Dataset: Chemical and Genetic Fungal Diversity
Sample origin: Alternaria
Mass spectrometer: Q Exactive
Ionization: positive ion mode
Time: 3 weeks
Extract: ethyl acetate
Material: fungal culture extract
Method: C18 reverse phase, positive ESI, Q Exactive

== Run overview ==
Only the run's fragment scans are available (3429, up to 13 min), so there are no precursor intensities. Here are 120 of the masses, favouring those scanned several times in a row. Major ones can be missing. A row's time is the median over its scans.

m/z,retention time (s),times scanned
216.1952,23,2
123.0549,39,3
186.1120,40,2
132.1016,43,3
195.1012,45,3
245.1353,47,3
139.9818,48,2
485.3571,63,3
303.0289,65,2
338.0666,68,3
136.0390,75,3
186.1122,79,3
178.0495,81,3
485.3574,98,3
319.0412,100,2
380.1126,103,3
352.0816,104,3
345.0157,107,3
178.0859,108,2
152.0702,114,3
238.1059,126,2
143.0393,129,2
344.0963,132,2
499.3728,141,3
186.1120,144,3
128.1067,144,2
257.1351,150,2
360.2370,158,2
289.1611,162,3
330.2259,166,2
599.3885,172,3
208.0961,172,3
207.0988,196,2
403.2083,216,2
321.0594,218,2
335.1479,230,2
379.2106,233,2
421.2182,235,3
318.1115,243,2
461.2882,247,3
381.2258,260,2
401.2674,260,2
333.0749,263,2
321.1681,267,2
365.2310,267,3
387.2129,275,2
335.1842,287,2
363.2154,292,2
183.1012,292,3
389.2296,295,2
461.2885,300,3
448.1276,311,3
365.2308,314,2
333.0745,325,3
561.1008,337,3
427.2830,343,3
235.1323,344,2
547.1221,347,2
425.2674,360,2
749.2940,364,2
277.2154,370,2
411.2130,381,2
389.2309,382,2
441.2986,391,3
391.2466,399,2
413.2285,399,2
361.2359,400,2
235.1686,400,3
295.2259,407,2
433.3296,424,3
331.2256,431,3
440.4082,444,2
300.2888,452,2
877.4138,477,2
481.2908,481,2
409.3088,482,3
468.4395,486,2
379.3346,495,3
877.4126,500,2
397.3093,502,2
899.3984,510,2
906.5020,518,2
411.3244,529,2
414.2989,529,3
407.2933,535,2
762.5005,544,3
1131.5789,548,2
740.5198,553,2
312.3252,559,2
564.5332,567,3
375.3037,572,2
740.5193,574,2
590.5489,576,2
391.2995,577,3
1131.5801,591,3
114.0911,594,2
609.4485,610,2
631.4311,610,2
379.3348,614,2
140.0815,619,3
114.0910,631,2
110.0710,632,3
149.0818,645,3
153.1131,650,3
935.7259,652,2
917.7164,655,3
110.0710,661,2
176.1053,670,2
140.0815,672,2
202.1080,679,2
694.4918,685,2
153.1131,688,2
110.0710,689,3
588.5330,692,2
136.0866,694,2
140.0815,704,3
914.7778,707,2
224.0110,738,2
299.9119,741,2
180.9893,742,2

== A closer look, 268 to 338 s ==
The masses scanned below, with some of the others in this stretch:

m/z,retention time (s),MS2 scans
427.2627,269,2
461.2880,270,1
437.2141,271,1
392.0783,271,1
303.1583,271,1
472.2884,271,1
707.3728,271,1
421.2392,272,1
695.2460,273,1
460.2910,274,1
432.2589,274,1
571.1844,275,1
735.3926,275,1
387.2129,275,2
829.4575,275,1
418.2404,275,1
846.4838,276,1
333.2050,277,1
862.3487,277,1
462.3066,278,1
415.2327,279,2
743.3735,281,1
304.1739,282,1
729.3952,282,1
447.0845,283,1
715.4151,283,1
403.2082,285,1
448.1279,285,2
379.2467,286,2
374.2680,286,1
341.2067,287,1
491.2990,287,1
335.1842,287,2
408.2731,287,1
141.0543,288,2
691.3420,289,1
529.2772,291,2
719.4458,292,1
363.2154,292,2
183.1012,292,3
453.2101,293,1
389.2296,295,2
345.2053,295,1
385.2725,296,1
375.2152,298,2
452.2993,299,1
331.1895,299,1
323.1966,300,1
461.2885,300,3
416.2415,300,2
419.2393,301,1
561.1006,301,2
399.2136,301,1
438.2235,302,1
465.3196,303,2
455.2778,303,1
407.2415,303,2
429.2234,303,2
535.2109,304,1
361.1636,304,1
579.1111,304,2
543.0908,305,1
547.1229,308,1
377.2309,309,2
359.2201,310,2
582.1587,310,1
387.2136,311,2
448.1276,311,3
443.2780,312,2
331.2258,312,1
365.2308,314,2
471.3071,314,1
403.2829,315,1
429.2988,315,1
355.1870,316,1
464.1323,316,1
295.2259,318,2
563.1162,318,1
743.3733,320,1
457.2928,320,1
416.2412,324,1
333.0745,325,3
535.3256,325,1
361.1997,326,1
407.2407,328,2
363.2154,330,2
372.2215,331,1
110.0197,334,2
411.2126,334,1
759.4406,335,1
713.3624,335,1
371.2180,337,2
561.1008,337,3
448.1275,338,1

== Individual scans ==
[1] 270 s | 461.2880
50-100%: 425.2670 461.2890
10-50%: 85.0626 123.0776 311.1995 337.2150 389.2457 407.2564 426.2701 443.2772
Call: Likely formula C27H40O6 ([M+H]+, ion C27H41O6+). Likely class: Steroids and steroid derivatives.
Peak formulas, by exact mass:
311.1995 C21H27O2+
389.2457 C27H33O2+
407.2564 C27H35O3+
425.2670 C27H37O4+
443.2772 C27H39O5+
461.2890 C27H41O6+ precursor

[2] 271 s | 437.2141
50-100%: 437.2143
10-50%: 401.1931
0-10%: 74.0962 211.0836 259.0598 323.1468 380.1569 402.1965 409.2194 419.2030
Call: [M+Na]+ of C22H30N4O4; probably Tentoxin, CC(C)CC1NC(=O)C(C)N(C)C(=O)CNC(=O)C(=Cc2ccccc2)N(C)C1=O or a near isomer. A better scan would help confirm this.
Peak formulas, by exact mass:
74.0962 C4H12N+
211.0836 C11H12N2NaO+
323.1468 C16H20N4NaO2+
380.1569 C19H23N3NaO4+
409.2194 C21H30N4NaO3+
419.2030 C22H28N4NaO3+
437.2143 C22H30N4NaO4+ precursor

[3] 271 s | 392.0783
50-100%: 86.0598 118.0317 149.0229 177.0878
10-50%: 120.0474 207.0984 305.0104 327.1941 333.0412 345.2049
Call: Likely formula C18H17NO7S ([M+H]+, ion C18H18NO7S+).
Peak formulas, by exact mass:
86.0598 C4H8NO+
118.0317 C4H8NOS+
120.0474 C4H10NOS+
149.0229 C8H5O3+
305.0104 C14H9O6S+
333.0412 C16H13O6S+

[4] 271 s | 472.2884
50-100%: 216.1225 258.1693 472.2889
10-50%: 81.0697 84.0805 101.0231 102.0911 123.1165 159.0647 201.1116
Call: Ion formula probably C24H42NO8+. A better scan would help confirm this.
Peak formulas, by exact mass:
81.0697 C6H9+
84.0805 C5H10N+
101.0231 C4H5O3+
102.0911 C5H12NO+
123.1165 C9H15+
159.0647 C7H11O4+
201.1116 C10H17O4+
216.1225 C10H18NO4+
258.1693 C13H24NO4+
472.2889 C24H42NO8+ precursor

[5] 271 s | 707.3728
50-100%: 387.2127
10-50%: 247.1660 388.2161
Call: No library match. Formula candidates: C39H56NaO10+, score 0.15.

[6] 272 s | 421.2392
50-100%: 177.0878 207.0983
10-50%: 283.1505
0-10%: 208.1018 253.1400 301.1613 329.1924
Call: Likely COCOCN(COC)c1nc(N(COC)COC)nc(N(COC)COC)n1 (C16H32N6O7, [M+H]+). Likely class: Organonitrogen compounds.
Peak formulas, by exact mass:
177.0878 C7H9N6+
207.0983 C8H11N6O+
301.1613 C11H21N6O4+
329.1924 C13H25N6O4+
Chance of each structure for C16H32N6O7 [M+H]+:
0.76 COCOCN(COC)c1nc(N(COC)COC)nc(N(COC)COC)n1
0.24 something else

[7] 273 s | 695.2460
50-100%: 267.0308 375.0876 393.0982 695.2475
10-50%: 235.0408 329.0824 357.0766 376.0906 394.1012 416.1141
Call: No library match. Formula candidates: C39H36N4NaO7+, score 0.10.

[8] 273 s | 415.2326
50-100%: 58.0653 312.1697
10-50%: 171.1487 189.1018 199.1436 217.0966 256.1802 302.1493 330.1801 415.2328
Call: C22H30N4O4, seen as [M+H]+. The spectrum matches Tentoxin, CC(C)CC1NC(=O)C(C)N(C)C(=O)CNC(=O)C(=Cc2ccccc2)N(C)C1=O (MSI level 2). Stereochemistry is not determined. Class: Organic acids and derivatives / Carboxylic acids and derivatives.
Peak formulas, by exact mass:
58.0653 C3H8N+
171.1487 C9H19N2O+
189.1018 C11H13N2O+
199.1436 C10H19N2O2+
217.0966 C12H13N2O2+
256.1802 C16H22N3+
302.1493 C16H20N3O3+
312.1697 C18H22N3O2+
330.1801 C18H24N3O3+
415.2328 C22H31N4O4+ precursor

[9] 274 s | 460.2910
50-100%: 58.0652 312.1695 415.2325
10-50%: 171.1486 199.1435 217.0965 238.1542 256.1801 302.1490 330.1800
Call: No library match. Formula candidates: C24H38N5O4+, score 0.09. Losses from the precursor: C2H7N to 415.2325. By mass alone: 171.1486 C9H19N2O+, 58.0652 C3H8N+.

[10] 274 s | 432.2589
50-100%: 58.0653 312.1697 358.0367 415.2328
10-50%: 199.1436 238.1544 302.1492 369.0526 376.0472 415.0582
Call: Elutes with scan 2, and the two masses fit one molecule, C22H30N4O4, as [M+Na]+ there and [M+NH4]+ here. Tentatively Tentoxin, CC(C)CC1NC(=O)C(C)N(C)C(=O)CNC(=O)C(=Cc2ccccc2)N(C)C1=O or a related isomer (C22H30N4O4, [M+NH4]+). Likely class: Carboxylic acids and derivatives.
Peak formulas, by exact mass:
58.0653 C3H8N+
199.1436 C10H19N2O2+
238.1544 C12H20N3O2+
302.1492 C16H20N3O3+
312.1697 C18H22N3O2+
415.2328 C22H31N4O4+

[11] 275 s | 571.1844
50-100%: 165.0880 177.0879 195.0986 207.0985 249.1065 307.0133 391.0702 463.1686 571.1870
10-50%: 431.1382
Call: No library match. No formula scored well.

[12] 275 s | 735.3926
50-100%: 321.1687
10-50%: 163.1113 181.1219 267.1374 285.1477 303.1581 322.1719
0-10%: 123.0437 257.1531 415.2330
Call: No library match. No formula scored well. By mass alone: 163.1113 C11H15O+, 123.0437 C7H7O2+.

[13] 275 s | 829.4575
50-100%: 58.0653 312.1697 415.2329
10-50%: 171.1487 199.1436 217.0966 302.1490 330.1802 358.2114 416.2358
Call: Comes out with scan 2, and together they fit one molecule, C22H30N4O4, as [M+Na]+ there and [2M+H]+ here. So this ion is probably C44H61N8O8+.
Peak formulas, by exact mass:
58.0653 C3H8N+
171.1487 C9H19N2O+
199.1436 C10H19N2O2+
217.0966 C12H13N2O2+
302.1490 C16H20N3O3+
312.1697 C18H22N3O2+
330.1802 C18H24N3O3+
358.2114 C20H28N3O3+

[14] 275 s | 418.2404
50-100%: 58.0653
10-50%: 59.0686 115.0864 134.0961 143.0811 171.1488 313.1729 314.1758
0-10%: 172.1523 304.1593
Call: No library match. No formula scored well. By mass alone: 171.1488 C9H19N2O+, 143.0811 C6H11N2O2+, 134.0961 C9H12N+, 115.0864 C5H11N2O+, 58.0653 C3H8N+.

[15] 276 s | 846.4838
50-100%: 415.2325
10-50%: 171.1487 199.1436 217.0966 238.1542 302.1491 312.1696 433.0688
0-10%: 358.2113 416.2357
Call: Comes out with scan 8, and together they fit one molecule, C22H30N4O4, as [M+H]+ there and [2M+NH4]+ here. [2M+NH4]+ of C22H30N4O4; probably Tentoxin, CC(C)CC1NC(=O)C(C)N(C)C(=O)CNC(=O)C(=Cc2ccccc2)N(C)C1=O or a near isomer. This ion alone may not settle the call.
Peak formulas, by exact mass:
171.1487 C9H19N2O+
199.1436 C10H19N2O2+
217.0966 C12H13N2O2+
238.1542 C12H20N3O2+
302.1491 C16H20N3O3+
312.1696 C18H22N3O2+
358.2113 C20H28N3O3+

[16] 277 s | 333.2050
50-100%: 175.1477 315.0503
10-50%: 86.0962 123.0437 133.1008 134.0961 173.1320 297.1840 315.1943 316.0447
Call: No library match. No formula scored well. Losses from the precursor: H2O to 315.1943, 2 H2O to 297.1840. By mass alone: 173.1320 C13H17+, 134.0961 C9H12N+, 133.1008 C10H13+, 123.0437 C7H7O2+, 86.0962 C5H12N+.

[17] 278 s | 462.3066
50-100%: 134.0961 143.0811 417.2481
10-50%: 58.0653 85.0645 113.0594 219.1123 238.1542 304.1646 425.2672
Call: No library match. No formula scored well. Losses from the precursor: C2H7N to 417.2481. By mass alone: 143.0811 C6H11N2O2+, 134.0961 C9H12N+, 113.0594 C6H9O2+, 85.0645 C5H9O+, 58.0653 C3H8N+.

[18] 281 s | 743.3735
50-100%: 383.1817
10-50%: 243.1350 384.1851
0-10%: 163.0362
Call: Ion formula probably C42H56NaO10+.
Peak formulas, by exact mass:
163.0362 C7H8NaO3+
243.1350 C14H20NaO2+
383.1817 C21H28NaO5+

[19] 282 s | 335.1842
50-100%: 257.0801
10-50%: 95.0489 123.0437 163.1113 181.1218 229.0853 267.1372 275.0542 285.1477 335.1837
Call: Likely formula C19H26O5 ([M+H]+, ion C19H27O5+). Some main peaks are unassigned, so the spectrum may be mixed.

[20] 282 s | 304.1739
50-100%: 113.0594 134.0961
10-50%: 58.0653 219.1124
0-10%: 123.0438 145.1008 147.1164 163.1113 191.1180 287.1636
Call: Ion formula probably C14H26NO6+.
Peak formulas, by exact mass:
113.0594 C6H9O2+
123.0438 C7H7O2+
145.1008 C11H13+
147.1164 C11H15+
163.1113 C11H15O+

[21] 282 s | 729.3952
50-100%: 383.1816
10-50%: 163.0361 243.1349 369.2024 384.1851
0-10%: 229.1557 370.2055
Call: Ion formula probably C42H58NaO9+. This ion alone may not settle the call.
Peak formulas, by exact mass:
163.0361 C7H8NaO3+
229.1557 C14H22NaO+
243.1349 C14H20NaO2+
369.2024 C21H30NaO4+
383.1816 C21H28NaO5+

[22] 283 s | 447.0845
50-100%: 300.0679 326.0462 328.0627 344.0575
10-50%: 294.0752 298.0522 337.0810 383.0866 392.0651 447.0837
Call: Likely formula C20H18N2O8S ([M+H]+, ion C20H19N2O8S+).
Peak formulas, by exact mass:
294.0752 C17H12NO4+
298.0522 C16H12NO3S+
300.0679 C16H14NO3S+
326.0462 C17H12NO4S+
328.0627 C17H14NO4S+
337.0810 C18H13N2O5+
344.0575 C17H14NO5S+
383.0866 C19H15N2O7+
392.0651 C17H16N2O7S+•
447.0837 C20H19N2O8S+ precursor

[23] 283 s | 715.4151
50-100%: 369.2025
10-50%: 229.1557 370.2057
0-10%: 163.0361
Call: Ion formula probably C42H60NaO8+.
Peak formulas, by exact mass:
163.0361 C7H8NaO3+
229.1557 C14H22NaO+
369.2025 C21H30NaO4+

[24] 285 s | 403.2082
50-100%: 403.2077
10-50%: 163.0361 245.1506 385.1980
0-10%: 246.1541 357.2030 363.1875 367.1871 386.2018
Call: Likely formula C21H32O6 ([M+Na]+, ion C21H32NaO6+).
Peak formulas, by exact mass:
163.0361 C7H8NaO3+
245.1506 C14H22NaO2+
357.2030 C20H30NaO4+
385.1980 C21H30NaO5+
403.2077 C21H32NaO6+ precursor

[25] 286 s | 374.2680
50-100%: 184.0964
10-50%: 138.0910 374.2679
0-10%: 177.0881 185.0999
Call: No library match. Formula candidates: C23H36NO3+, score 0.59. Top candidate: [M+H]+ of C23H35NO3. If C23H36NO3+: assigned product ions: 184.0964 C9H14NO3+, 138.0910 C8H12NO+.

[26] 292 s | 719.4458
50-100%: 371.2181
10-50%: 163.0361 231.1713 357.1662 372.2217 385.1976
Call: Ion formula probably C42H64NaO8+.
Peak formulas, by exact mass:
163.0361 C7H8NaO3+
231.1713 C14H24NaO+
357.1662 C19H26NaO5+
371.2181 C21H32NaO4+
385.1976 C21H30NaO5+

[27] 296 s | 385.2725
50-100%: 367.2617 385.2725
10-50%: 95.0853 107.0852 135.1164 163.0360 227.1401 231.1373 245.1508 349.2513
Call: Tentatively terpestacin, CC1=CCC2(C)C(=O)C(O)=C(C(C)CO)C2CC=C(C)C(O)CCC(C)=CCC1 (C25H38O4, [M+H-H2O]+).
Peak formulas, by exact mass:
95.0853 C7H11+
107.0852 C8H11+
135.1164 C10H15+
231.1373 C15H19O2+
349.2513 C25H33O+
367.2617 C25H35O2+
385.2725 C25H37O3+ precursor
Chance of each structure:
0.58 terpestacin, CC1=CCC2(C)C(=O)C(O)=C(C(C)CO)C2CC=C(C)C(O)CCC(C)=CCC1 as [M+H-H2O]+
0.03 C=C(C)C1CCC2(C)CCC3(C)CC4C(C(=O)C(O)C4C)C(C=O)=CCC3C12 as [M+H]+
0.39 something else

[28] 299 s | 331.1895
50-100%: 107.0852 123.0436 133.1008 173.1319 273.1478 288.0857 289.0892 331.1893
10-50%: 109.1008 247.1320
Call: Composition C20H27O4+; not identified further.
Peak formulas, by exact mass:
107.0852 C8H11+
109.1008 C8H13+
123.0436 C7H7O2+
133.1008 C10H13+
173.1319 C13H17+
247.1320 C15H19O3+
273.1478 C17H21O3+
331.1893 C20H27O4+ precursor

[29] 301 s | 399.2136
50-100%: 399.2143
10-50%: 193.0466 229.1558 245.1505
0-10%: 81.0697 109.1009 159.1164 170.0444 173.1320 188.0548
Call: Likely formula C22H32O5 ([M+Na]+, ion C22H32NaO5+).
Peak formulas, by exact mass:
81.0697 C6H9+
109.1009 C8H13+
159.1164 C12H15+
173.1320 C13H17+
193.0466 C8H10NaO4+
229.1558 C14H22NaO+
245.1505 C14H22NaO2+
399.2143 C22H32NaO5+ precursor

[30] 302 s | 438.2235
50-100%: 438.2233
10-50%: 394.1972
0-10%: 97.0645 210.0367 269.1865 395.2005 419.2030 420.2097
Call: Likely formula C24H33NO5 ([M+Na]+, ion C24H33NNaO5+).
Peak formulas, by exact mass:
97.0645 C6H9O+
210.0367 C7H9NNaO5+
269.1865 C17H26NaO+
394.1972 C22H29NNaO4+
438.2233 C24H33NNaO5+ precursor

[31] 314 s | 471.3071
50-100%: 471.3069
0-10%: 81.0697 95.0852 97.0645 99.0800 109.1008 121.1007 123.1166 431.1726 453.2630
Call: Likely formula C27H44O5 ([M+Na]+, ion C27H44NaO5+). A better scan would help confirm this.
Peak formulas, by exact mass:
81.0697 C6H9+
95.0852 C7H11+
97.0645 C6H9O+
99.0800 C6H11O+
109.1008 C8H13+
121.1007 C9H13+
123.1166 C9H15+
471.3069 C27H44NaO5+ precursor

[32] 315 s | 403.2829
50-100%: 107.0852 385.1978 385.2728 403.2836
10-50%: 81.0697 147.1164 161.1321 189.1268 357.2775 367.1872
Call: Composition C25H39O4+; not identified further.
Peak formulas, by exact mass:
81.0697 C6H9+
107.0852 C8H11+
147.1164 C11H15+
161.1321 C12H17+
189.1268 C13H17O+
357.2775 C24H37O2+
385.2728 C25H37O3+
403.2836 C25H39O4+ precursor

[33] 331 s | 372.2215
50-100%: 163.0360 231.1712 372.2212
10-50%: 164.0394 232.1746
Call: Likely formula C21H32O4 ([M+Na]+, ion C21H32NaO4+). The selected precursor is its M+1 isotope peak.

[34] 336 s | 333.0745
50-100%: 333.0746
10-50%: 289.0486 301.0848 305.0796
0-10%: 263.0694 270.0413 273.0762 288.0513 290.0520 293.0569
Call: Composition C20H13O5+; not identified further.
Peak formulas, by exact mass:
263.0694 C17H11O3+
305.0796 C19H13O4+
333.0746 C20H13O5+ precursor

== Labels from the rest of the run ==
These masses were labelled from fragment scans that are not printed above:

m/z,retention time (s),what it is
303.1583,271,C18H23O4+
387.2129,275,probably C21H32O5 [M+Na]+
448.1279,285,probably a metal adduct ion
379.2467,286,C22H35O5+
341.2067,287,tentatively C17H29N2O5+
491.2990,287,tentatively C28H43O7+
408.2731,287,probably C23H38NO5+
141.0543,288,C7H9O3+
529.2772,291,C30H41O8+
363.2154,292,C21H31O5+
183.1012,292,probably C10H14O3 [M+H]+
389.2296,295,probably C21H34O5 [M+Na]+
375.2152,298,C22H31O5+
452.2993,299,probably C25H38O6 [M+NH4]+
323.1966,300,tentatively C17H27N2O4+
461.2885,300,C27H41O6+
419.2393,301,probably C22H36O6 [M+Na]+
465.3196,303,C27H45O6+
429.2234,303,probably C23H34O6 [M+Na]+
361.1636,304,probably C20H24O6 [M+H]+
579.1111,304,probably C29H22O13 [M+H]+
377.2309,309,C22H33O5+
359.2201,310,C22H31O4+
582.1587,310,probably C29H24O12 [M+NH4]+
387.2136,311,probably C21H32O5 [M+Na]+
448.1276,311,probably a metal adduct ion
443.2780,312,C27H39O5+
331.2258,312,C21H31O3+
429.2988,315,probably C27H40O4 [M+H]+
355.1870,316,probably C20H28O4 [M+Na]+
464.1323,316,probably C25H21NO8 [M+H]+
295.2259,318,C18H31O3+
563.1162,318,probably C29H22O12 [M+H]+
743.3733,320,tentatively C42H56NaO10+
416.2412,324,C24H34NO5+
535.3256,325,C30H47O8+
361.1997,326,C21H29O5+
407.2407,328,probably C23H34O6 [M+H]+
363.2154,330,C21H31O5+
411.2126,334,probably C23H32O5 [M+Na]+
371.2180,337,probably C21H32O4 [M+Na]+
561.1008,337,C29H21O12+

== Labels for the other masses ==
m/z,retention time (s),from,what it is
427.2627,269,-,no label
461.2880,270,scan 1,probably C27H40O6 [M+H]+
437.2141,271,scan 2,"likely Tentoxin or an isomer, C22H30N4O4 [M+Na]+"
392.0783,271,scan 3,probably C18H17NO7S [M+H]+
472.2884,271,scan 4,tentatively C24H42NO8+
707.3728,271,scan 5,no label
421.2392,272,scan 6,"likely COCOCN(COC)c1nc(N(COC)COC)nc(N(COC)COC)n1, C16H32N6O7 [M+H]+, usually a lab contaminant"
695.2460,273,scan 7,no label
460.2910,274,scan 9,no label
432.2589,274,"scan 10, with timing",probably [M+NH4]+ of the molecule that gives 415.2327 (putatively Tentoxin or an isomer)
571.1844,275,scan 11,no label
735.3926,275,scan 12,no label
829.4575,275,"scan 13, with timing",probably [2M+H]+ of the molecule that gives 415.2327 (putatively Tentoxin or an isomer)
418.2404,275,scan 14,no label
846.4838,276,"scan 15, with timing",probably [2M+NH4]+ of the molecule that gives 415.2327 (putatively Tentoxin or an isomer)
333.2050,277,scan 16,no label
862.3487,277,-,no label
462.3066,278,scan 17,no label
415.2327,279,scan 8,"putatively Tentoxin or an isomer, C22H30N4O4 [M+H]+"
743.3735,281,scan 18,tentatively C42H56NaO10+
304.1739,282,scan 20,tentatively C14H26NO6+
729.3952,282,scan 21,tentatively C42H58NaO9+
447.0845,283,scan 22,probably C20H18N2O8S [M+H]+
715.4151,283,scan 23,tentatively C42H60NaO8+
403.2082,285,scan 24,probably C21H32O6 [M+Na]+
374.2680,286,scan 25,no label
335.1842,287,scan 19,probably C19H26O5 [M+H]+ (the spectrum may be mixed)
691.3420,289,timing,probably [2M+Na]+ of the molecule that gives 335.1842 (C19H26O5)
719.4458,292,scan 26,tentatively C42H64NaO8+
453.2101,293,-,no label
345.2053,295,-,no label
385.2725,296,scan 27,"tentatively terpestacin, C25H38O4 [M+H-H2O]+"
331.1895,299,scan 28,C20H27O4+
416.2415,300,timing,probably [M+H]+ of the molecule that gives 438.2235 (C24H33NO5)
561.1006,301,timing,probably [M+H-H2O]+ of the molecule that gives 579.1111 (C29H22O13)
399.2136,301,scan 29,probably C22H32O5 [M+Na]+
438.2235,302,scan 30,probably C24H33NO5 [M+Na]+
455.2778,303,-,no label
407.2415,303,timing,probably [M+H]+ of the molecule that gives 429.2234 (C23H34O6)
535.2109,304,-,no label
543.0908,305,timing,probably [M+H-2H2O]+ of the molecule that gives 579.1111 (C29H22O13)
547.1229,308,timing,probably [M+H-H2O]+ of the molecule that gives 582.1587 (C29H24O12)
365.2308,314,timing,probably [M+H]+ of the molecule that gives 387.2136 (C21H32O5)
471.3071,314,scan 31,probably C27H44O5 [M+Na]+
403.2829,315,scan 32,C25H39O4+
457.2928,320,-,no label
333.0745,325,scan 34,C20H13O5+
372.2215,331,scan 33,perhaps an isotope peak of C21H32NaO4+
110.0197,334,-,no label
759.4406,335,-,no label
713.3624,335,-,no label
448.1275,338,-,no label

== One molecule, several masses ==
- At 279 s, 4 masses probably come from one molecule, putatively Tentoxin or an isomer (C22H30N4O4): 415.2327 [M+H]+, 432.2589 [M+NH4]+, 829.4575 [2M+H]+ and 846.4838 [2M+NH4]+.
- At 287 s, 2 masses probably come from one molecule, C19H26O5: 335.1842 [M+H]+ and 691.3420 [2M+Na]+.
- At 302 s, 2 masses probably come from one molecule, C24H33NO5: 438.2235 [M+Na]+ and 416.2415 [M+H]+.
- At 303 s, 2 masses probably come from one molecule, C23H34O6: 429.2234 [M+Na]+ and 407.2415 [M+H]+.
- At 304 s, 3 masses probably come from one molecule, C29H22O13: 579.1111 [M+H]+, 561.1006 [M+H-H2O]+ and 543.0908 [M+H-2H2O]+.
- At 310 s, 2 masses probably come from one molecule, C29H24O12: 582.1587 [M+NH4]+ and 547.1229 [M+H-H2O]+.
- At 311 s, 2 masses probably come from one molecule, C21H32O5: 387.2136 [M+Na]+ and 365.2308 [M+H]+.